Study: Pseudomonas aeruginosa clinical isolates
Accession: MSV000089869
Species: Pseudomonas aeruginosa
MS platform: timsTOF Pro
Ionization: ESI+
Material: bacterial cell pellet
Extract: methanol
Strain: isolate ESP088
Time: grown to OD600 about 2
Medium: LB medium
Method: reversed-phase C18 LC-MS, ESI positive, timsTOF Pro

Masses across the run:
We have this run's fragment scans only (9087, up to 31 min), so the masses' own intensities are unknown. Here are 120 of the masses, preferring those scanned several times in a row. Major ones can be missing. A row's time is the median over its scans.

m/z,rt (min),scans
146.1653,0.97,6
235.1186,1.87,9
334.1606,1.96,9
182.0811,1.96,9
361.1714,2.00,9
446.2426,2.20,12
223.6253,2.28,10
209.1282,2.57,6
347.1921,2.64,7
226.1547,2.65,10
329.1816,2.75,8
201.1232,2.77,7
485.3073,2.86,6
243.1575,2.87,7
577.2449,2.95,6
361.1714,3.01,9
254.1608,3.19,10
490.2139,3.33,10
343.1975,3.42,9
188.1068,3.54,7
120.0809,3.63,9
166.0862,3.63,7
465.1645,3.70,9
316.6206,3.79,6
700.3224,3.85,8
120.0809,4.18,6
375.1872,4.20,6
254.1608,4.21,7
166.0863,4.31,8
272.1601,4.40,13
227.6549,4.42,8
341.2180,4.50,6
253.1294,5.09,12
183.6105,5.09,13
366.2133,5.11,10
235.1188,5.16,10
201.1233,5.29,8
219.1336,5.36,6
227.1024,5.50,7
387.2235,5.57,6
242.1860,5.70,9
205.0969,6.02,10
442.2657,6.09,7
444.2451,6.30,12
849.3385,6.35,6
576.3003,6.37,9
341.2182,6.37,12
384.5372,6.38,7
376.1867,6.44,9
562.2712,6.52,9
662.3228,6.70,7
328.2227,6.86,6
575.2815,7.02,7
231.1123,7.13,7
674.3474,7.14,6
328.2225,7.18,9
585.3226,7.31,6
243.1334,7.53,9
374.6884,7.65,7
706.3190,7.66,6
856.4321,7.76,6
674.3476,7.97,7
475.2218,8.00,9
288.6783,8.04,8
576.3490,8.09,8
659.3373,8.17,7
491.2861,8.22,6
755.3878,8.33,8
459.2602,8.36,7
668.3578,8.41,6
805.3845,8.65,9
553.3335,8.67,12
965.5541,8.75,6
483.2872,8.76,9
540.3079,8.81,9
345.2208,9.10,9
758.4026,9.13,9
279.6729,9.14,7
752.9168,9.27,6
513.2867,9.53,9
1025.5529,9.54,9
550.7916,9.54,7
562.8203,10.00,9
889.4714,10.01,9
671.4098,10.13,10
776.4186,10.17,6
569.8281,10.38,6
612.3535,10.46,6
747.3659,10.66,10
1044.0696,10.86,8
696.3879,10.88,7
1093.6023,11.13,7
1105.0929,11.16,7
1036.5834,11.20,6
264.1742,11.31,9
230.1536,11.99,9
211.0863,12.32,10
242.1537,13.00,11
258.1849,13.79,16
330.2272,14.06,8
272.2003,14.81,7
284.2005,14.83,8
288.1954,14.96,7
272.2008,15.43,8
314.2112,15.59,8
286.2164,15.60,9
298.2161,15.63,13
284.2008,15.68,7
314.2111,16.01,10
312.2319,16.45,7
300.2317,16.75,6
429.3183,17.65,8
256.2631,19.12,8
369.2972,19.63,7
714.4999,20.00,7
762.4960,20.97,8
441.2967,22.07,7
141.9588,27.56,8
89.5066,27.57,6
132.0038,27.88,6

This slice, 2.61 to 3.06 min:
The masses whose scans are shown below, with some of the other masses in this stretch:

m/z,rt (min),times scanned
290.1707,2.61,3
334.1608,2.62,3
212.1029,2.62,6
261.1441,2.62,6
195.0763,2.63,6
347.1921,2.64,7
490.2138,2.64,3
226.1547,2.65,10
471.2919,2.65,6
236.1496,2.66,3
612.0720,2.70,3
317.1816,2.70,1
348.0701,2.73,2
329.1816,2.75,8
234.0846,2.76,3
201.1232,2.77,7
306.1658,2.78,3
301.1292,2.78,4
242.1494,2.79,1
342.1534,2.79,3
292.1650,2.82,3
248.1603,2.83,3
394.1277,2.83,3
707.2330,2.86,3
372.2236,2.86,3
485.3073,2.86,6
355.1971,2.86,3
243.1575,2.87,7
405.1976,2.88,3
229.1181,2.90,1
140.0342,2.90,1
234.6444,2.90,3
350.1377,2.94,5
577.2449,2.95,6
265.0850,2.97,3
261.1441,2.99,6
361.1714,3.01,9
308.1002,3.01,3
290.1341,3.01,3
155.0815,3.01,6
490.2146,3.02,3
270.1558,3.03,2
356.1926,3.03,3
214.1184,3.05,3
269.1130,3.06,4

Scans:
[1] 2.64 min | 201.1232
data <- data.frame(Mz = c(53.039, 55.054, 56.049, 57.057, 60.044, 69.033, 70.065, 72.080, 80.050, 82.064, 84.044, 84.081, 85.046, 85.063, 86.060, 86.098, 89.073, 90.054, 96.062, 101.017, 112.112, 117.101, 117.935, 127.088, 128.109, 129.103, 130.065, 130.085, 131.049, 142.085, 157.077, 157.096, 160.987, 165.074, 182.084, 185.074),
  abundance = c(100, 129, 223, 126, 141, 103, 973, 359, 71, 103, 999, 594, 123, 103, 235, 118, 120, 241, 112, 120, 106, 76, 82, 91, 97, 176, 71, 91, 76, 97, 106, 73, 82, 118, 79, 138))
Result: Composition C9H17N2O3+; not identified further. Possibly formed in the source.
Assigned peaks: 53.039 = C4H5+; 55.054 = C4H7+; 56.049 = C3H6N+; 60.044 = C2H6NO+; 69.033 = C4H5O+; 70.065 = C4H8N+; 72.080 = C4H10N+; 80.050 = C5H6N+; 82.064 = C5H8N+; 84.044 = C4H6NO+; 84.081 = C5H10N+; 86.060 = C4H8NO+; 90.054 = C3H8NO2+; 112.112 = C7H14N+ (loss of C2H3NO3); 117.101 = C5H13N2O+ (loss of C4H4O2); 127.088 = C6H11N2O+ (loss of C3H6O2); 129.103 = C6H13N2O+ (loss of C3H4O2); 130.065 = C9H8N+

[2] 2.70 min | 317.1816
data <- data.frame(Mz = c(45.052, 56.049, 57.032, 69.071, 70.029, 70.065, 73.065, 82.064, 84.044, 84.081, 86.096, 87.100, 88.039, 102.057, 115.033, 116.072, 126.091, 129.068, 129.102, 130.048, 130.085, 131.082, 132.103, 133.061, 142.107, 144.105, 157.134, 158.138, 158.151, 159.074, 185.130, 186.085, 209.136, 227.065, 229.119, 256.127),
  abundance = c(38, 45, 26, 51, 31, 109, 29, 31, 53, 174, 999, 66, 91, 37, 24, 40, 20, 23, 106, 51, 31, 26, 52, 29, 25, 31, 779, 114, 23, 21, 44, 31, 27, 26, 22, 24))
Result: Ion C13H25N4O5+, likely [M+H]+ of C13H24N4O5; structure open. Class: Polypeptides.
Candidates for C13H24N4O5 [M+H]+, with the chance of each: 16% Ala-Ile-Asn, CCC(C)C(NC(=O)C(C)N)C(=O)NC(CC(N)=O)C(=O)O; 84% not listed
Assigned peaks: 56.049 = C3H6N+; 69.071 = C5H9+; 70.065 = C4H8N+; 84.044 = C4H6NO+; 84.081 = C5H10N+; 86.096 = C5H12N+; 88.039 = C3H6NO2+; 129.102 = C6H13N2O+; 157.134 = C8H17N2O+; 185.130 = C9H17N2O2+

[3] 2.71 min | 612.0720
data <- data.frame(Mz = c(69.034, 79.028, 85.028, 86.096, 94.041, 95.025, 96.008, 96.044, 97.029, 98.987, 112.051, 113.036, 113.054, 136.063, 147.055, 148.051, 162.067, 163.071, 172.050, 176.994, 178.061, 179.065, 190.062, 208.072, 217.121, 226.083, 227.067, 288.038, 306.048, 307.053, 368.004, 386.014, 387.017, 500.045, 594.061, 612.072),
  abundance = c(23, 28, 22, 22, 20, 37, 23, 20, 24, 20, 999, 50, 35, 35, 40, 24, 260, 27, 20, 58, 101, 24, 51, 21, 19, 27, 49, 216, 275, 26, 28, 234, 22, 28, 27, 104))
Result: Ion C18H24N5O15P2+, likely [M+H]+ of C18H23N5O15P2; structure open. Class: Pyrimidine nucleotides.
Candidates for C18H23N5O15P2 [M+H]+, with the chance of each: 11% Nc1ccn(C2OC3COP(=O)(O)OC4C(COP(=O)(O)OC3C2O)OC(n2ccc(=O)[nH]c2=O)C4O)c(=O)n1; 6% Nc1ccn(C2OC(COP(=O)(O)OC3C(CO)OC(n4ccc(=O)[nH]c4=O)C3O)C3OP(=O)(O)OC32)c(=O)n1 (in silico); 83% not listed
Assigned peaks: 112.051 = C4H6N3O+; 113.036 = C2H10O3P+; 162.067 = C8H8N3O+; 178.061 = C8H8N3O2+; 227.067 = C9H11N2O5+; 612.072 = C18H24N5O15P2+ (precursor)

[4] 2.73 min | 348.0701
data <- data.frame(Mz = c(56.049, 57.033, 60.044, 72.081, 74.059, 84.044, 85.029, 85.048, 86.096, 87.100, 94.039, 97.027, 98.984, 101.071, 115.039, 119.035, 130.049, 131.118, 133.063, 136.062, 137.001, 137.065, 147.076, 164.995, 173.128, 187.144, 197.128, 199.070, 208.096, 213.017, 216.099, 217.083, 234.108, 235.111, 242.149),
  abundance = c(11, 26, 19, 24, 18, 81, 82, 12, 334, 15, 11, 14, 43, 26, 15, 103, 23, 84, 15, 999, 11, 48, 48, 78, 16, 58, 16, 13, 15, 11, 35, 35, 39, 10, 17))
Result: Tentative: 3'-AMP (C10H14N5O7P, [M+H]+), Nc1ncnc2c1ncn2C1OC(CO)C(OP(=O)(O)O)C1O, or a close isomer. Class: Nucleosides, nucleotides, and analogues / Ribonucleoside 3'-phosphates.
Assigned peaks: 85.029 = C4H5O2+; 98.984 = H4O4P+; 119.035 = C5H3N4+; 136.062 = C5H6N5+; 164.995 = C4H6O5P+

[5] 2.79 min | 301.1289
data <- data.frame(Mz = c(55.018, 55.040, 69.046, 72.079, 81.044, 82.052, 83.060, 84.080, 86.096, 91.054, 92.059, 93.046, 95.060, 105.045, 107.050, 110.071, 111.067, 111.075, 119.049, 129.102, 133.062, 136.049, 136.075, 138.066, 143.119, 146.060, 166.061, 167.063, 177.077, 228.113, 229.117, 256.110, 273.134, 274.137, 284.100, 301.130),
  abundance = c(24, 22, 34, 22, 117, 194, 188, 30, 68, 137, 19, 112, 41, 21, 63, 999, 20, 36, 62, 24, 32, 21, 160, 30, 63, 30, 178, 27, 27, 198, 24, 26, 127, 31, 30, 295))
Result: Ion C15H17N4O3+, likely [M+H]+ of C15H16N4O3; structure open. Class: Carboxylic acids and derivatives.
Candidates, with the chance of each: 19% O=C1NC(Cc2cnc[nH]2)C(=O)NC1Cc1ccc(O)cc1 as [M+H]+ (in silico); 5% YH dipeptide, NC(Cc1ccc(O)cc1)C(=O)NC(Cc1cnc[nH]1)C(=O)O as [M+H-H2O]+; 76% not listed
Assigned peaks: 81.044 = C4H5N2+; 83.060 = C4H7N2+; 86.096 = C5H12N+; 91.054 = C7H7+; 93.046 = C5H5N2+; 95.060 = C5H7N2+; 107.050 = C7H7O+; 110.071 = C5H8N3+; 119.049 = C8H7O+; 136.075 = C8H10NO+; 166.061 = C7H8N3O2+; 228.113 = C13H14N3O+ (loss of C2H3NO2); 273.134 = C14H17N4O2+ (loss of CO); 301.130 = C15H17N4O3+ (precursor)

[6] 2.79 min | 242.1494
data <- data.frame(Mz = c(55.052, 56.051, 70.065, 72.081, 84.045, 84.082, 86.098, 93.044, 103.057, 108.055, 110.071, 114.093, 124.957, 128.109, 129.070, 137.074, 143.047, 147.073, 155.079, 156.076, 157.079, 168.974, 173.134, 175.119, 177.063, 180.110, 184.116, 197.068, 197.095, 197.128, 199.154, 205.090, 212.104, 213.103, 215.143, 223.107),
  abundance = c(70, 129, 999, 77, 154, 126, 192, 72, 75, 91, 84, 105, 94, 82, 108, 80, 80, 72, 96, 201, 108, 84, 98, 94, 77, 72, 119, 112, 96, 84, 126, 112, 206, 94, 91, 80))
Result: Composition C11H20N3O3+; not identified further. Another ion of the same compound would help confirm this.
Assigned peaks: 70.065 = C4H8N+; 72.081 = C4H10N+; 84.045 = C4H6NO+; 84.082 = C5H10N+; 93.044 = C5H5N2+; 108.055 = C5H6N3+; 110.071 = C5H8N3+; 129.070 = C10H9+; 156.076 = C6H10N3O2+ (loss of C5H10O); 197.128 = C10H17N2O2+ (loss of CH3NO); 212.104 = C9H14N3O3+ (loss of C2H6)

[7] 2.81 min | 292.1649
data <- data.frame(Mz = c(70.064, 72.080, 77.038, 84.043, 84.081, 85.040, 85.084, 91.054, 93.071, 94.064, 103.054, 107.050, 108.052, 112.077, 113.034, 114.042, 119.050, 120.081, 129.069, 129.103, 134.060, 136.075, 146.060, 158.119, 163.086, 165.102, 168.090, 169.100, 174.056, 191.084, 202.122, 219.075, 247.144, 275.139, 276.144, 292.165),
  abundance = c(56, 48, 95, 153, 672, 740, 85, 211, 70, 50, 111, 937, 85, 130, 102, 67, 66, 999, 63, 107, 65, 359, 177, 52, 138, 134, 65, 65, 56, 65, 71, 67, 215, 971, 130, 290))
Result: Tentative composition C15H22N3O3+.
Assigned peaks: 72.080 = C4H10N+; 77.038 = C6H5+; 84.081 = C5H10N+; 85.040 = C3H5N2O+; 91.054 = C7H7+; 93.071 = C7H9+; 103.054 = C8H7+; 107.050 = C7H7O+; 113.034 = C4H5N2O2+; 119.050 = C8H7O+; 120.081 = C8H10N+; 129.069 = C10H9+; 129.103 = C6H13N2O+; 134.060 = C8H8NO+; 136.075 = C8H10NO+; 146.060 = C9H8NO+; 165.102 = C9H13N2O+; 174.056 = C10H8NO2+; 202.122 = C13H16NO+ (loss of C2H6N2O2); 247.144 = C14H19N2O2+ (loss of CH3NO); 275.139 = C15H19N2O3+ (loss of NH3); 292.165 = C15H22N3O3+ (precursor)

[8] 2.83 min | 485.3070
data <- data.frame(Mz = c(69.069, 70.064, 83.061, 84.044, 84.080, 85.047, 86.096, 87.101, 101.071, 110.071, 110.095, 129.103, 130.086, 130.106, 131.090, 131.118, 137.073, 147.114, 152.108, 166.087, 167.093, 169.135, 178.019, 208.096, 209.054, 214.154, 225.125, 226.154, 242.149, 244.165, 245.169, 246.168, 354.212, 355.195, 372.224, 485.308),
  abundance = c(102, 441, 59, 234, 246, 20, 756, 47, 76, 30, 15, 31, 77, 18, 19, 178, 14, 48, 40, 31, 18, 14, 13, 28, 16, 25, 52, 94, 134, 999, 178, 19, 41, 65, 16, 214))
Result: Ion C22H41N6O6+, likely [M+H]+ of C22H40N6O6; structure open. Class: Polypeptides.
Candidates for C22H40N6O6 [M+H]+, with the chance of each: 17% CCC(C)C(N)C(=O)NC(CCC(N)=O)C(=O)N1CCCC1C(=O)NC(CCCCN)C(=O)O (in silico); 3% CC(C)CC(N)C(=O)NC(CCC(N)=O)C(=O)N1CCCC1C(=O)NC(CCCCN)C(=O)O (in silico); 80% not listed
Assigned peaks: 69.069 = C5H9+; 70.064 = C4H8N+; 83.061 = C4H7N2+; 84.044 = C4H6NO+; 84.080 = C5H10N+; 86.096 = C5H12N+; 101.071 = C4H9N2O+; 130.086 = C6H12NO2+; 131.118 = C6H15N2O+; 226.154 = C11H20N3O2+; 242.149 = C11H20N3O3+; 244.165 = C11H22N3O3+; 485.308 = C22H41N6O6+ (precursor)

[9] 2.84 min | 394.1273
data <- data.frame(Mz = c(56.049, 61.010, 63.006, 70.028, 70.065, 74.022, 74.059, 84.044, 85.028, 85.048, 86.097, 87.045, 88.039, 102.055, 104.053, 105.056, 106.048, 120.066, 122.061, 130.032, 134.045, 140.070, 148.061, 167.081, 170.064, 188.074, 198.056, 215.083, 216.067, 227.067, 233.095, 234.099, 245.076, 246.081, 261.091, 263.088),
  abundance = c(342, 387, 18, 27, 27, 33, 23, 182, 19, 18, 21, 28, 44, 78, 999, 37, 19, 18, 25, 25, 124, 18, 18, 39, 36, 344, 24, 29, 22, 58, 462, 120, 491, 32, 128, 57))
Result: Ion C14H24N3O8S+, likely [M+H]+ of C14H23N3O8S; structure open.
Candidates for C14H23N3O8S [M+H]+, with the chance of each: 47% Met-Glu-Asp, CSCCC(N)C(=O)NC(CCC(=O)O)C(=O)NC(CC(=O)O)C(=O)O; 53% not listed
Assigned peaks: 56.049 = C3H6N+; 61.010 = C2H5S+; 84.044 = C4H6NO+; 88.039 = C3H6NO2+; 102.055 = C4H8NO2+; 104.053 = C4H10NS+; 134.045 = C4H8NO4+; 188.074 = C8H14NO2S+; 227.067 = C9H11N2O5+; 233.095 = C9H17N2O3S+; 245.076 = C9H13N2O6+; 261.091 = C10H17N2O4S+; 263.088 = C9H15N2O7+

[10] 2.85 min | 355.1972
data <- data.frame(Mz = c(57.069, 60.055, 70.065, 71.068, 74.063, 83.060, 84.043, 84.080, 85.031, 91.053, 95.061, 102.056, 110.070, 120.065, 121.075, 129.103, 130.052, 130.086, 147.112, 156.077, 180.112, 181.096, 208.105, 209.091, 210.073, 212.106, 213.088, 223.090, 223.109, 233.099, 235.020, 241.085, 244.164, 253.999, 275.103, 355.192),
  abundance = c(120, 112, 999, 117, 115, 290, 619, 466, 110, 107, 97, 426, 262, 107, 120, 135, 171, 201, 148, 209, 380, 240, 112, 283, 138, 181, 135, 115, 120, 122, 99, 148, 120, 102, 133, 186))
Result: [M+H]+ of C16H26N4O5; probably PyroGlu-Pro-Lys, NCCCCC(NC(=O)C1CCCN1C(=O)C1CCC(=O)N1)C(=O)O or a near isomer. Class: Polypeptides.
Candidates for C16H26N4O5 [M+H]+, with the chance of each: 32% PyroGlu-Pro-Lys, NCCCCC(NC(=O)C1CCCN1C(=O)C1CCC(=O)N1)C(=O)O; 3% C=C(NC(C)=O)C(=O)N1CCCC1C(=O)NC(CCCCN)C(=O)O (in silico); 3% NCCCCC(NC(=O)C1CCC(=O)N1)C(=O)N1CCCC1C(=O)O (in silico); 62% not listed
Assigned peaks: 57.069 = C4H9+; 70.065 = C4H8N+; 83.060 = C4H7N2+; 84.080 = C5H10N+; 95.061 = C5H7N2+; 120.065 = C4H10NO3+; 129.103 = C6H13N2O+; 130.052 = C8H6N2+•; 130.086 = C6H12NO2+; 147.112 = C6H15N2O2+; 156.077 = C6H10N3O2+; 180.112 = C9H14N3O+; 209.091 = C10H13N2O3+; 213.088 = C9H13N2O4+; 241.085 = C13H11N3O2+•

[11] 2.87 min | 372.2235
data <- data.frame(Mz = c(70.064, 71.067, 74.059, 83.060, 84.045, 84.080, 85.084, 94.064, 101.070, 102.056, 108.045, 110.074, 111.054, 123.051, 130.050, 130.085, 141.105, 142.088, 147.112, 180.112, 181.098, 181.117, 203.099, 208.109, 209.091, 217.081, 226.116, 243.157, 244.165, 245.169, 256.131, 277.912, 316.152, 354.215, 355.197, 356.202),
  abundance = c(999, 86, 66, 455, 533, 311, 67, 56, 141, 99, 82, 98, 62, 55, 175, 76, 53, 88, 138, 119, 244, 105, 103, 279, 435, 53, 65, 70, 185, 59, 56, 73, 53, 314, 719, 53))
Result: Appears at about the same time as scan 10, and the two masses fit one molecule, C16H26N4O5, as [M+H]+ there and [M+NH4]+ here. That would make the ion C16H30N5O5+.
Candidates for C16H29N5O5 [M+H]+, with the chance of each: 34% Gln-Pro-Lys, NCCCCC(NC(=O)C1CCCN1C(=O)C(N)CCC(N)=O)C(=O)O; 66% not listed
Assigned peaks: 70.064 = C4H8N+; 74.059 = C3H8NO+; 83.060 = C4H7N2+; 84.045 = C4H6NO+; 84.080 = C5H10N+; 94.064 = C6H8N+; 101.070 = C4H9N2O+; 108.045 = C6H6NO+; 130.050 = C5H8NO3+; 147.112 = C6H15N2O2+; 181.098 = C9H13N2O2+; 208.109 = C10H14N3O2+; 209.091 = C10H13N2O3+; 244.165 = C11H22N3O3+; 354.215 = C16H28N5O4+ (loss of H2O); 355.197 = C16H27N4O5+ (loss of NH3)

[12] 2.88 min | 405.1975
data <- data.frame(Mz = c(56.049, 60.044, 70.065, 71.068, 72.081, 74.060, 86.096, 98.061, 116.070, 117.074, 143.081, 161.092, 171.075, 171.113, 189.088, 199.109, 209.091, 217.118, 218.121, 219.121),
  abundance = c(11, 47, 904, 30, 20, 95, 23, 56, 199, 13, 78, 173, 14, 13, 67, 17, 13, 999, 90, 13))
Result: Ion C16H29N4O8+, likely [M+H]+ of C16H28N4O8; structure open. Class: Polypeptides.
Candidates for C16H28N4O8 [M+H]+, with the chance of each: 18% CC(O)C(NC(=O)C1CCCN1C(=O)C(NC(=O)C(N)CO)C(C)O)C(=O)O (in silico); 82% not listed
Assigned peaks: 60.044 = C2H6NO+; 70.065 = C4H8N+; 74.060 = C3H8NO+; 98.061 = C5H8NO+; 116.070 = C5H10NO2+; 143.081 = C6H11N2O2+; 161.092 = C6H13N2O3+; 189.088 = C7H13N2O4+; 217.118 = C9H17N2O4+

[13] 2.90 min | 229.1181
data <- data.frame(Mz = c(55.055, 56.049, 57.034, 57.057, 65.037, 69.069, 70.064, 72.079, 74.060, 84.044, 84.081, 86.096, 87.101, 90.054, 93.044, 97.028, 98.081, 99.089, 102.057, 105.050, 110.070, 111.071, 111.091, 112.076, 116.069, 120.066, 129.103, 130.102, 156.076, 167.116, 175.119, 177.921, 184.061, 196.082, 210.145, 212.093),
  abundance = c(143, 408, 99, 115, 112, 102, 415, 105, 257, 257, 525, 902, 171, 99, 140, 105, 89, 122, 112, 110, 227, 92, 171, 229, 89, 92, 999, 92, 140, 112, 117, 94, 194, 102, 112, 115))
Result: Composition C10H17N2O4+; not identified further.
Assigned peaks: 56.049 = C3H6N+; 57.034 = C3H5O+; 69.069 = C5H9+; 70.064 = C4H8N+; 74.060 = C3H8NO+; 84.044 = C4H6NO+; 84.081 = C5H10N+; 86.096 = C5H12N+; 90.054 = C3H8NO2+; 93.044 = C5H5N2+; 97.028 = C5H5O2+; 111.091 = C6H11N2+; 112.076 = C6H10NO+; 120.066 = C4H10NO3+; 129.103 = C6H13N2O+; 184.061 = C8H10NO4+ (loss of C2H7N)

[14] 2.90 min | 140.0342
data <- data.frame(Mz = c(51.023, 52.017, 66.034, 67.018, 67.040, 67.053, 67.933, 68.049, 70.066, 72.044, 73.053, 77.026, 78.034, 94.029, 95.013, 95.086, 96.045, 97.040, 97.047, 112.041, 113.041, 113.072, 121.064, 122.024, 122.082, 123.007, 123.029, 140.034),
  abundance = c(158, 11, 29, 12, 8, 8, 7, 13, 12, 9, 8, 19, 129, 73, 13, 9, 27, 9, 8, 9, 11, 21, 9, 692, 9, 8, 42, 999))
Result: 6-hydroxynicotinate, C6H5NO3, [M+H]+, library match (level 2). SMILES O=C(O)c1ccc(O)nc1. (Pyridines and derivatives).
Assigned peaks: 51.023 = C4H3+ (loss of C2H3NO3); 52.017 = C3H2N+ (loss of C3H4O3); 66.034 = C4H4N+ (loss of C2H2O3); 67.018 = C4H3O+ (loss of C2H3NO2); 68.049 = C4H6N+ (loss of C2O3); 78.034 = C5H4N+ (loss of CH2O3); 94.029 = C5H4NO+ (loss of CH2O2); 95.013 = C5H3O2+ (loss of CH3NO); 122.024 = C6H4NO2+ (loss of H2O); 140.034 = C6H6NO3+ (precursor)

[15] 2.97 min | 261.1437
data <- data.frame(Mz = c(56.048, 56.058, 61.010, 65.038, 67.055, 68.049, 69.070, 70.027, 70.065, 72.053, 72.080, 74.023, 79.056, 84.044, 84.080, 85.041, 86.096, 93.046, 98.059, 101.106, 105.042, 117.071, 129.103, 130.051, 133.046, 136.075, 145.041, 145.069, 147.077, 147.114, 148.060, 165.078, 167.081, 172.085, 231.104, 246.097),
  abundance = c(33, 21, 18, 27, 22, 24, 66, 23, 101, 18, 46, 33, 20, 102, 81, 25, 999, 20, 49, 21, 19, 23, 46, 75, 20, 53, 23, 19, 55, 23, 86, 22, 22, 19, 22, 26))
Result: Level 3: C11H20N2O5 | [M+H]+ | Leu-Glu or isomer | C(N)(CC(C)C)C(=O)NC(CCC(=O)O)C(=O)O. Class: Organic acids and derivatives > Carboxylic acids and derivatives.
Assigned peaks: 69.070 = C5H9+; 70.065 = C4H8N+; 72.080 = C4H10N+; 84.044 = C4H6NO+; 84.080 = C5H10N+; 86.096 = C5H12N+; 129.103 = C6H13N2O+; 130.051 = C5H8NO3+; 147.077 = C5H11N2O3+; 148.060 = C5H10NO4+

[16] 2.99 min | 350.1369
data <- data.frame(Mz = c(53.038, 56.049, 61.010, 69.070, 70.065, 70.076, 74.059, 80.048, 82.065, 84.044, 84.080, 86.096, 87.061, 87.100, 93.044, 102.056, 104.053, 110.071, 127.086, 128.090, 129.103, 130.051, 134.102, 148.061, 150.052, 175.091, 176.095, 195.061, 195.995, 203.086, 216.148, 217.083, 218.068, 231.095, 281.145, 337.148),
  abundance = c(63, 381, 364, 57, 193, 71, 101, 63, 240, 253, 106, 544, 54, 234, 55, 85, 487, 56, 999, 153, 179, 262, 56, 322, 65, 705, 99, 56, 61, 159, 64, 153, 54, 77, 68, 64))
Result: Ion C13H24N3O6S+, likely [M+H]+ of C13H23N3O6S; structure open.
Candidates for C13H23N3O6S [M+H]+, with the chance of each: 44% Ala-Met-Glu, CSCCC(NC(=O)C(C)N)C(=O)NC(CCC(=O)O)C(=O)O; 56% not listed
Assigned peaks: 53.038 = C4H5+; 56.049 = C3H6N+; 69.070 = C5H9+; 70.065 = C4H8N+; 74.059 = C3H8NO+; 82.065 = C5H8N+; 84.044 = C4H6NO+; 84.080 = C5H10N+; 86.096 = C5H12N+; 93.044 = C5H5N2+; 102.056 = C4H8NO2+; 104.053 = C4H10NS+; 110.071 = C5H8N3+; 127.086 = C6H11N2O+; 129.103 = C6H13N2O+; 130.051 = C5H8NO3+; 148.061 = C5H10NO4+; 175.091 = C7H15N2OS+; 195.061 = C5H11N2O6+; 203.086 = C8H15N2O2S+

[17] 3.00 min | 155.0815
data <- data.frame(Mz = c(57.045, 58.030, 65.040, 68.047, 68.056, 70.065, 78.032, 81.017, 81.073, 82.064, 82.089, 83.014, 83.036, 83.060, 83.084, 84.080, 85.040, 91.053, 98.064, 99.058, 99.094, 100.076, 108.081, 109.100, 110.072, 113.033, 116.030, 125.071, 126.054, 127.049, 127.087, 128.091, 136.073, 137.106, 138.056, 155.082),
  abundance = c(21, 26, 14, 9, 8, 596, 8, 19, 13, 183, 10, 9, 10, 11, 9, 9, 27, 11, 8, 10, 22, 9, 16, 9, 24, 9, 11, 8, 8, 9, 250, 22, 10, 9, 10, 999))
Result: Composition C7H11N2O2+; not identified further. Class: Carboxylic acids and derivatives. Possibly formed in the source.
Assigned peaks: 70.065 = C4H8N+ (loss of C3H3NO2); 82.064 = C5H8N+ (loss of C2H3NO2); 85.040 = C3H5N2O+ (loss of C4H6O); 127.087 = C6H11N2O+ (loss of CO); 155.082 = C7H11N2O2+ (precursor)

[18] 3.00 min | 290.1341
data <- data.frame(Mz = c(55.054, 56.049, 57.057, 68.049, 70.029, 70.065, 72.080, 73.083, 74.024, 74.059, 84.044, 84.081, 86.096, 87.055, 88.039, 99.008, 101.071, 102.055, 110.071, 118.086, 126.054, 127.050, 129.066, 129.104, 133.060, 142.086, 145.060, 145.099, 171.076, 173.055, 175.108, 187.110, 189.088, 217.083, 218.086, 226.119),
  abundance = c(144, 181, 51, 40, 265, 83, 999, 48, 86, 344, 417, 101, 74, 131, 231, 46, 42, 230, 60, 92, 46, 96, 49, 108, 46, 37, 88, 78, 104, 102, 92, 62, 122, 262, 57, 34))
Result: Ion C11H20N3O6+, likely [M+H]+ of C11H19N3O6; structure open.
Assigned peaks: 55.054 = C4H7+; 56.049 = C3H6N+; 68.049 = C4H6N+; 70.029 = C3H4NO+; 70.065 = C4H8N+; 72.080 = C4H10N+; 74.024 = C2H4NO2+; 74.059 = C3H8NO+; 84.044 = C4H6NO+; 84.081 = C5H10N+; 86.096 = C5H12N+; 87.055 = C3H7N2O+; 88.039 = C3H6NO2+; 99.008 = C4H3O3+; 101.071 = C4H9N2O+; 102.055 = C4H8NO2+; 110.071 = C5H8N3+; 118.086 = C5H12NO2+; 127.050 = C5H7N2O2+; 129.066 = C5H9N2O2+; 133.060 = C4H9N2O3+; 145.060 = C5H9N2O3+; 171.076 = C7H11N2O3+; 173.055 = C6H9N2O4+; 175.108 = C7H15N2O3+; 189.088 = C7H13N2O4+; 217.083 = C8H13N2O5+ (loss of C3H7NO)

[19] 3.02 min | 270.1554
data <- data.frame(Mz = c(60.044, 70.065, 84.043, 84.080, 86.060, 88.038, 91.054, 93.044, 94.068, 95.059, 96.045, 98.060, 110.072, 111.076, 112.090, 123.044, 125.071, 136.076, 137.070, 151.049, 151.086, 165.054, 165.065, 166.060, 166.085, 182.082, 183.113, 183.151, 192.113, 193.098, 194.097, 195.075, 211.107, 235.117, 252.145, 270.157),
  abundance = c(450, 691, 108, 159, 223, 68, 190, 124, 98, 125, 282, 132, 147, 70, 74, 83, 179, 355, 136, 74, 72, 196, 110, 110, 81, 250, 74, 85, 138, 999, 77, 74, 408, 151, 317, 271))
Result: Tentative composition C11H20N5O3+.
Assigned peaks: 60.044 = C2H6NO+; 70.065 = C4H8N+; 84.080 = C5H10N+; 86.060 = C4H8NO+; 91.054 = C7H7+; 96.045 = C5H6NO+; 98.060 = C5H8NO+; 110.072 = C5H8N3+; 123.044 = C7H7O2+; 125.071 = C6H9N2O+; 136.076 = C8H10NO+; 137.070 = C7H9N2O+; 151.086 = C8H11N2O+; 165.065 = C8H9N2O2+; 166.060 = C7H8N3O2+; 182.082 = C9H12NO3+ (loss of C2H8N4); 183.113 = C9H15N2O2+ (loss of C2H5N3O); 192.113 = C10H14N3O+ (loss of CH6N2O2); 193.098 = C10H13N2O2+ (loss of CH7N3O); 211.107 = C10H15N2O3+ (loss of CH5N3); 252.145 = C11H18N5O2+ (loss of H2O); 270.157 = C11H20N5O3+ (precursor)

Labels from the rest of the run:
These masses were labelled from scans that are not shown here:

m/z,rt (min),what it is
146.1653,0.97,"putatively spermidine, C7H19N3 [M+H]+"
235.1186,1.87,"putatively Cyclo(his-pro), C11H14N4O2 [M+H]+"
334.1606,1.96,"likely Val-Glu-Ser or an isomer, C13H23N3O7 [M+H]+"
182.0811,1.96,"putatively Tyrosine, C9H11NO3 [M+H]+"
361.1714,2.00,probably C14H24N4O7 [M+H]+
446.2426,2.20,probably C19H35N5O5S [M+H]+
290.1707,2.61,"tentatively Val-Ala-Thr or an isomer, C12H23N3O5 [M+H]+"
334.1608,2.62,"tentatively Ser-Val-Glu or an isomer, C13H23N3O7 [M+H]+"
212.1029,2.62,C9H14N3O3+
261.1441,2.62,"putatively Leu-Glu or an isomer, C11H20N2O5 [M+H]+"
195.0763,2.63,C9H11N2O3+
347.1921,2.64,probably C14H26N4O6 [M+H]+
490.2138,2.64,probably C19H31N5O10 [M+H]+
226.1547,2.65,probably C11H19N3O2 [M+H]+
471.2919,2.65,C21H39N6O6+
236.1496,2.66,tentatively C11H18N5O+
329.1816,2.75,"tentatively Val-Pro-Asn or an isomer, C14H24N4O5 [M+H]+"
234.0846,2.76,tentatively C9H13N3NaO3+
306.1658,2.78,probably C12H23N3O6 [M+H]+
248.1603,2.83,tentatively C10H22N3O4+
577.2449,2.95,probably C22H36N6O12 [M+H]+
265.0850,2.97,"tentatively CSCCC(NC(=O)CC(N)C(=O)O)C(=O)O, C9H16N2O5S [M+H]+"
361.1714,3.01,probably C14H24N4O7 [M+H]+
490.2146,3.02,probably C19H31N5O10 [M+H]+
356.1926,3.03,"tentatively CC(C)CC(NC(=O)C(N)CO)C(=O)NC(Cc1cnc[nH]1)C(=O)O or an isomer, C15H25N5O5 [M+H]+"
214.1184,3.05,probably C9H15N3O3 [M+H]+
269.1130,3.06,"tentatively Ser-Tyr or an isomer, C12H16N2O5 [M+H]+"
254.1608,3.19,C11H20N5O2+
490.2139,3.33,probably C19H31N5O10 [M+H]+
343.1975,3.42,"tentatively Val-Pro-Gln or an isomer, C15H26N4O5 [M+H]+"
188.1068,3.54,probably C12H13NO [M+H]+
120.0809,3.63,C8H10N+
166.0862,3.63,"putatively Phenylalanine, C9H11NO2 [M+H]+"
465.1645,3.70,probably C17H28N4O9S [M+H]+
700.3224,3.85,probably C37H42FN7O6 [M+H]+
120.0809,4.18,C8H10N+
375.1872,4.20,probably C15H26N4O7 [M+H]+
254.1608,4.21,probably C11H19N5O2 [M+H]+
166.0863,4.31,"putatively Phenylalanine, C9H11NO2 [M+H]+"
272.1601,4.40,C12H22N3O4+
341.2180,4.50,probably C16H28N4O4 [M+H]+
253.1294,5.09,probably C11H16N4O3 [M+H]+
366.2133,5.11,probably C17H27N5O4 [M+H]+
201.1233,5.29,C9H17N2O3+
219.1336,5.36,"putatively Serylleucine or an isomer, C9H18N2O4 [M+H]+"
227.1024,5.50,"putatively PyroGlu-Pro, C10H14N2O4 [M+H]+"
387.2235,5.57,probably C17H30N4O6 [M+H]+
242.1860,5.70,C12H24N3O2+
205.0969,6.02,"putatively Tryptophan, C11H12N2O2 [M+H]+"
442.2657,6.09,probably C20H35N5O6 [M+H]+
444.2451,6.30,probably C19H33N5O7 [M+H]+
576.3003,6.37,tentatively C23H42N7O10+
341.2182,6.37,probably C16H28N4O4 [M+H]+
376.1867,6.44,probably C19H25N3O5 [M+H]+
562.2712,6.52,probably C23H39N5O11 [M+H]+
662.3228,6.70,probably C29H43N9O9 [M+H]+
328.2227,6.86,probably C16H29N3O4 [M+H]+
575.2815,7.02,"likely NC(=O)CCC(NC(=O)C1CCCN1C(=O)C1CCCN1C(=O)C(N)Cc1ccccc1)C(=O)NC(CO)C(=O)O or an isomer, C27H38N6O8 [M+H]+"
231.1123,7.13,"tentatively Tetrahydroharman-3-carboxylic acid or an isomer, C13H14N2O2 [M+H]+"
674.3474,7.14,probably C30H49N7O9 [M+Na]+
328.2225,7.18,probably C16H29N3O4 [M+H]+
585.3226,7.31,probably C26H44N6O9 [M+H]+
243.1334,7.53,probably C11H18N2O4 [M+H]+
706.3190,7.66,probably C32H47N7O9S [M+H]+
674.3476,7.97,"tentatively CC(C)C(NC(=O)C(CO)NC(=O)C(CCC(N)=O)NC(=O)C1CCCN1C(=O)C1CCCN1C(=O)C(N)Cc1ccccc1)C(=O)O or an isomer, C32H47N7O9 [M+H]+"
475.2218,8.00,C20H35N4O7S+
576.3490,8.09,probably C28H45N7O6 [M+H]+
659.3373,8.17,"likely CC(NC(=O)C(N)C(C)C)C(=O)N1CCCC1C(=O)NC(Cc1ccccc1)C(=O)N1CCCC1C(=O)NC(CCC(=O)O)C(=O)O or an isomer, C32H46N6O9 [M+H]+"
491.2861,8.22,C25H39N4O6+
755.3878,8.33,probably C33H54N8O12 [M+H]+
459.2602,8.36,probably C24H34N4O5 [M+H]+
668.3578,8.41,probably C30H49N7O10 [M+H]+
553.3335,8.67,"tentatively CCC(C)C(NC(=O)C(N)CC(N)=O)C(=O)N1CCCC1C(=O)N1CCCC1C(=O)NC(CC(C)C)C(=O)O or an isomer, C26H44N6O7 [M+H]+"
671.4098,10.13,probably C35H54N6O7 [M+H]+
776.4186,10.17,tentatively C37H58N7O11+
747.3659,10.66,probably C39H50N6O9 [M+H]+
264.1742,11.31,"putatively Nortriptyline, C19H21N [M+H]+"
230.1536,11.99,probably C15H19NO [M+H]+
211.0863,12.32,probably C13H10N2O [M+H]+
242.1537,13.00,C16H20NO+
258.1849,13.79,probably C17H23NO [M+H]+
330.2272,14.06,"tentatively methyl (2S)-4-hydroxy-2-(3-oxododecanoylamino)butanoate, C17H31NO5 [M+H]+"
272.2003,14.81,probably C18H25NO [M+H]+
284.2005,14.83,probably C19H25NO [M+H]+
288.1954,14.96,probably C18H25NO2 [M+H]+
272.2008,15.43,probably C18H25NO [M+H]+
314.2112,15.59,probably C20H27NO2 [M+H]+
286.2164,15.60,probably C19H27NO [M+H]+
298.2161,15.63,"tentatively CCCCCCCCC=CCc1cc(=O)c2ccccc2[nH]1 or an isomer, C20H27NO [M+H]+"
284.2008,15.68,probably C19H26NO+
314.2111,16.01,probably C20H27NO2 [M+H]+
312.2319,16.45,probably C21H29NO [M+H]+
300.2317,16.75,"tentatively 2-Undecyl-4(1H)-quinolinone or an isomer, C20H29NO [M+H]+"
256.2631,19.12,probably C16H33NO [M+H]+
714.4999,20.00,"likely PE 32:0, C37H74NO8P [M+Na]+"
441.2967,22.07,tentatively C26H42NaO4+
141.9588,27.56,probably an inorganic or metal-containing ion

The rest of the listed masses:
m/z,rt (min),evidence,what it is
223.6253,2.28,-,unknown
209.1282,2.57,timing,probably [M+H-NH3]+ of the molecule that gives 226.1547 (C11H19N3O2)
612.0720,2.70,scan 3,probably C18H23N5O15P2 [M+H]+
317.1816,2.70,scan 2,probably C13H24N4O5 [M+H]+
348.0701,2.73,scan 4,"tentatively 3'-AMP or an isomer, C10H14N5O7P [M+H]+"
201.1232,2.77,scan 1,C9H17N2O3+
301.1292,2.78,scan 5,probably C15H16N4O3 [M+H]+
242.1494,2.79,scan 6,probably C11H20N3O3+
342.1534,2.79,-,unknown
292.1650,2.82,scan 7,tentatively C15H22N3O3+
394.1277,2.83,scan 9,probably C14H23N3O8S [M+H]+
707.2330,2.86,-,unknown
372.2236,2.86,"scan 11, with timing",probably [M+NH4]+ of the molecule that gives 355.1971 (likely PyroGlu-Pro-Lys or an isomer)
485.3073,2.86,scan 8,probably C22H40N6O6 [M+H]+
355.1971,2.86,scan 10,"likely PyroGlu-Pro-Lys or an isomer, C16H26N4O5 [M+H]+"
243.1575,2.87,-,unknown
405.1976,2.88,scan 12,probably C16H28N4O8 [M+H]+
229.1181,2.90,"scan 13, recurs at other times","C10H17N2O4+ (perhaps background, or a peak's tail)"
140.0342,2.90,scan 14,"putatively 6-hydroxynicotinate, C6H5NO3 [M+H]+"
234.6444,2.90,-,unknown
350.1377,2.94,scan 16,probably C13H23N3O6S [M+H]+
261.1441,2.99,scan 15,"tentatively Leu-Glu or an isomer, C11H20N2O5 [M+H]+"
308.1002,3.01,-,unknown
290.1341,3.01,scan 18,probably C11H19N3O6 [M+H]+
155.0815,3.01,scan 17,C7H11N2O2+
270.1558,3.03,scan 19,tentatively C11H20N5O3+
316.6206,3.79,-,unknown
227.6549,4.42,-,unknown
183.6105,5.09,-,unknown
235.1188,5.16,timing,probably [M+H-H2O]+ of the molecule that gives 253.1294 (C11H16N4O3)
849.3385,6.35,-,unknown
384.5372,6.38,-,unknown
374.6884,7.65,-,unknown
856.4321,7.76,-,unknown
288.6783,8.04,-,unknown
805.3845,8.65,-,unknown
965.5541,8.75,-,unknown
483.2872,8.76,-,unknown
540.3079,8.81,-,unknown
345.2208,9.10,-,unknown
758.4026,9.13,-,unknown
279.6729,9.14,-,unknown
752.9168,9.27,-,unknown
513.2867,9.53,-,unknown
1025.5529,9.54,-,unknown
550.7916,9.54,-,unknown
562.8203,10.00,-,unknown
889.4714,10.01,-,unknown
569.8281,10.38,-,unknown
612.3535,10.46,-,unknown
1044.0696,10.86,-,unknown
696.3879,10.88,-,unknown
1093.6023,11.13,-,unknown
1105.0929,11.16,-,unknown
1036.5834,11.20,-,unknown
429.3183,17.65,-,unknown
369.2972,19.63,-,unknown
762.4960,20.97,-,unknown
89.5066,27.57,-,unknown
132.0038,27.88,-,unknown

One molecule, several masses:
- At 2.65 min, 2 masses probably come from one molecule, C11H19N3O2: 226.1547 [M+H]+ and 209.1282 [M+H-NH3]+.
- At 2.86 min, 2 masses probably come from one molecule, likely PyroGlu-Pro-Lys or an isomer (C16H26N4O5): 355.1971 [M+H]+ and 372.2236 [M+NH4]+.
- At 5.09 min, 2 masses probably come from one molecule, C11H16N4O3: 253.1294 [M+H]+ and 235.1188 [M+H-H2O]+.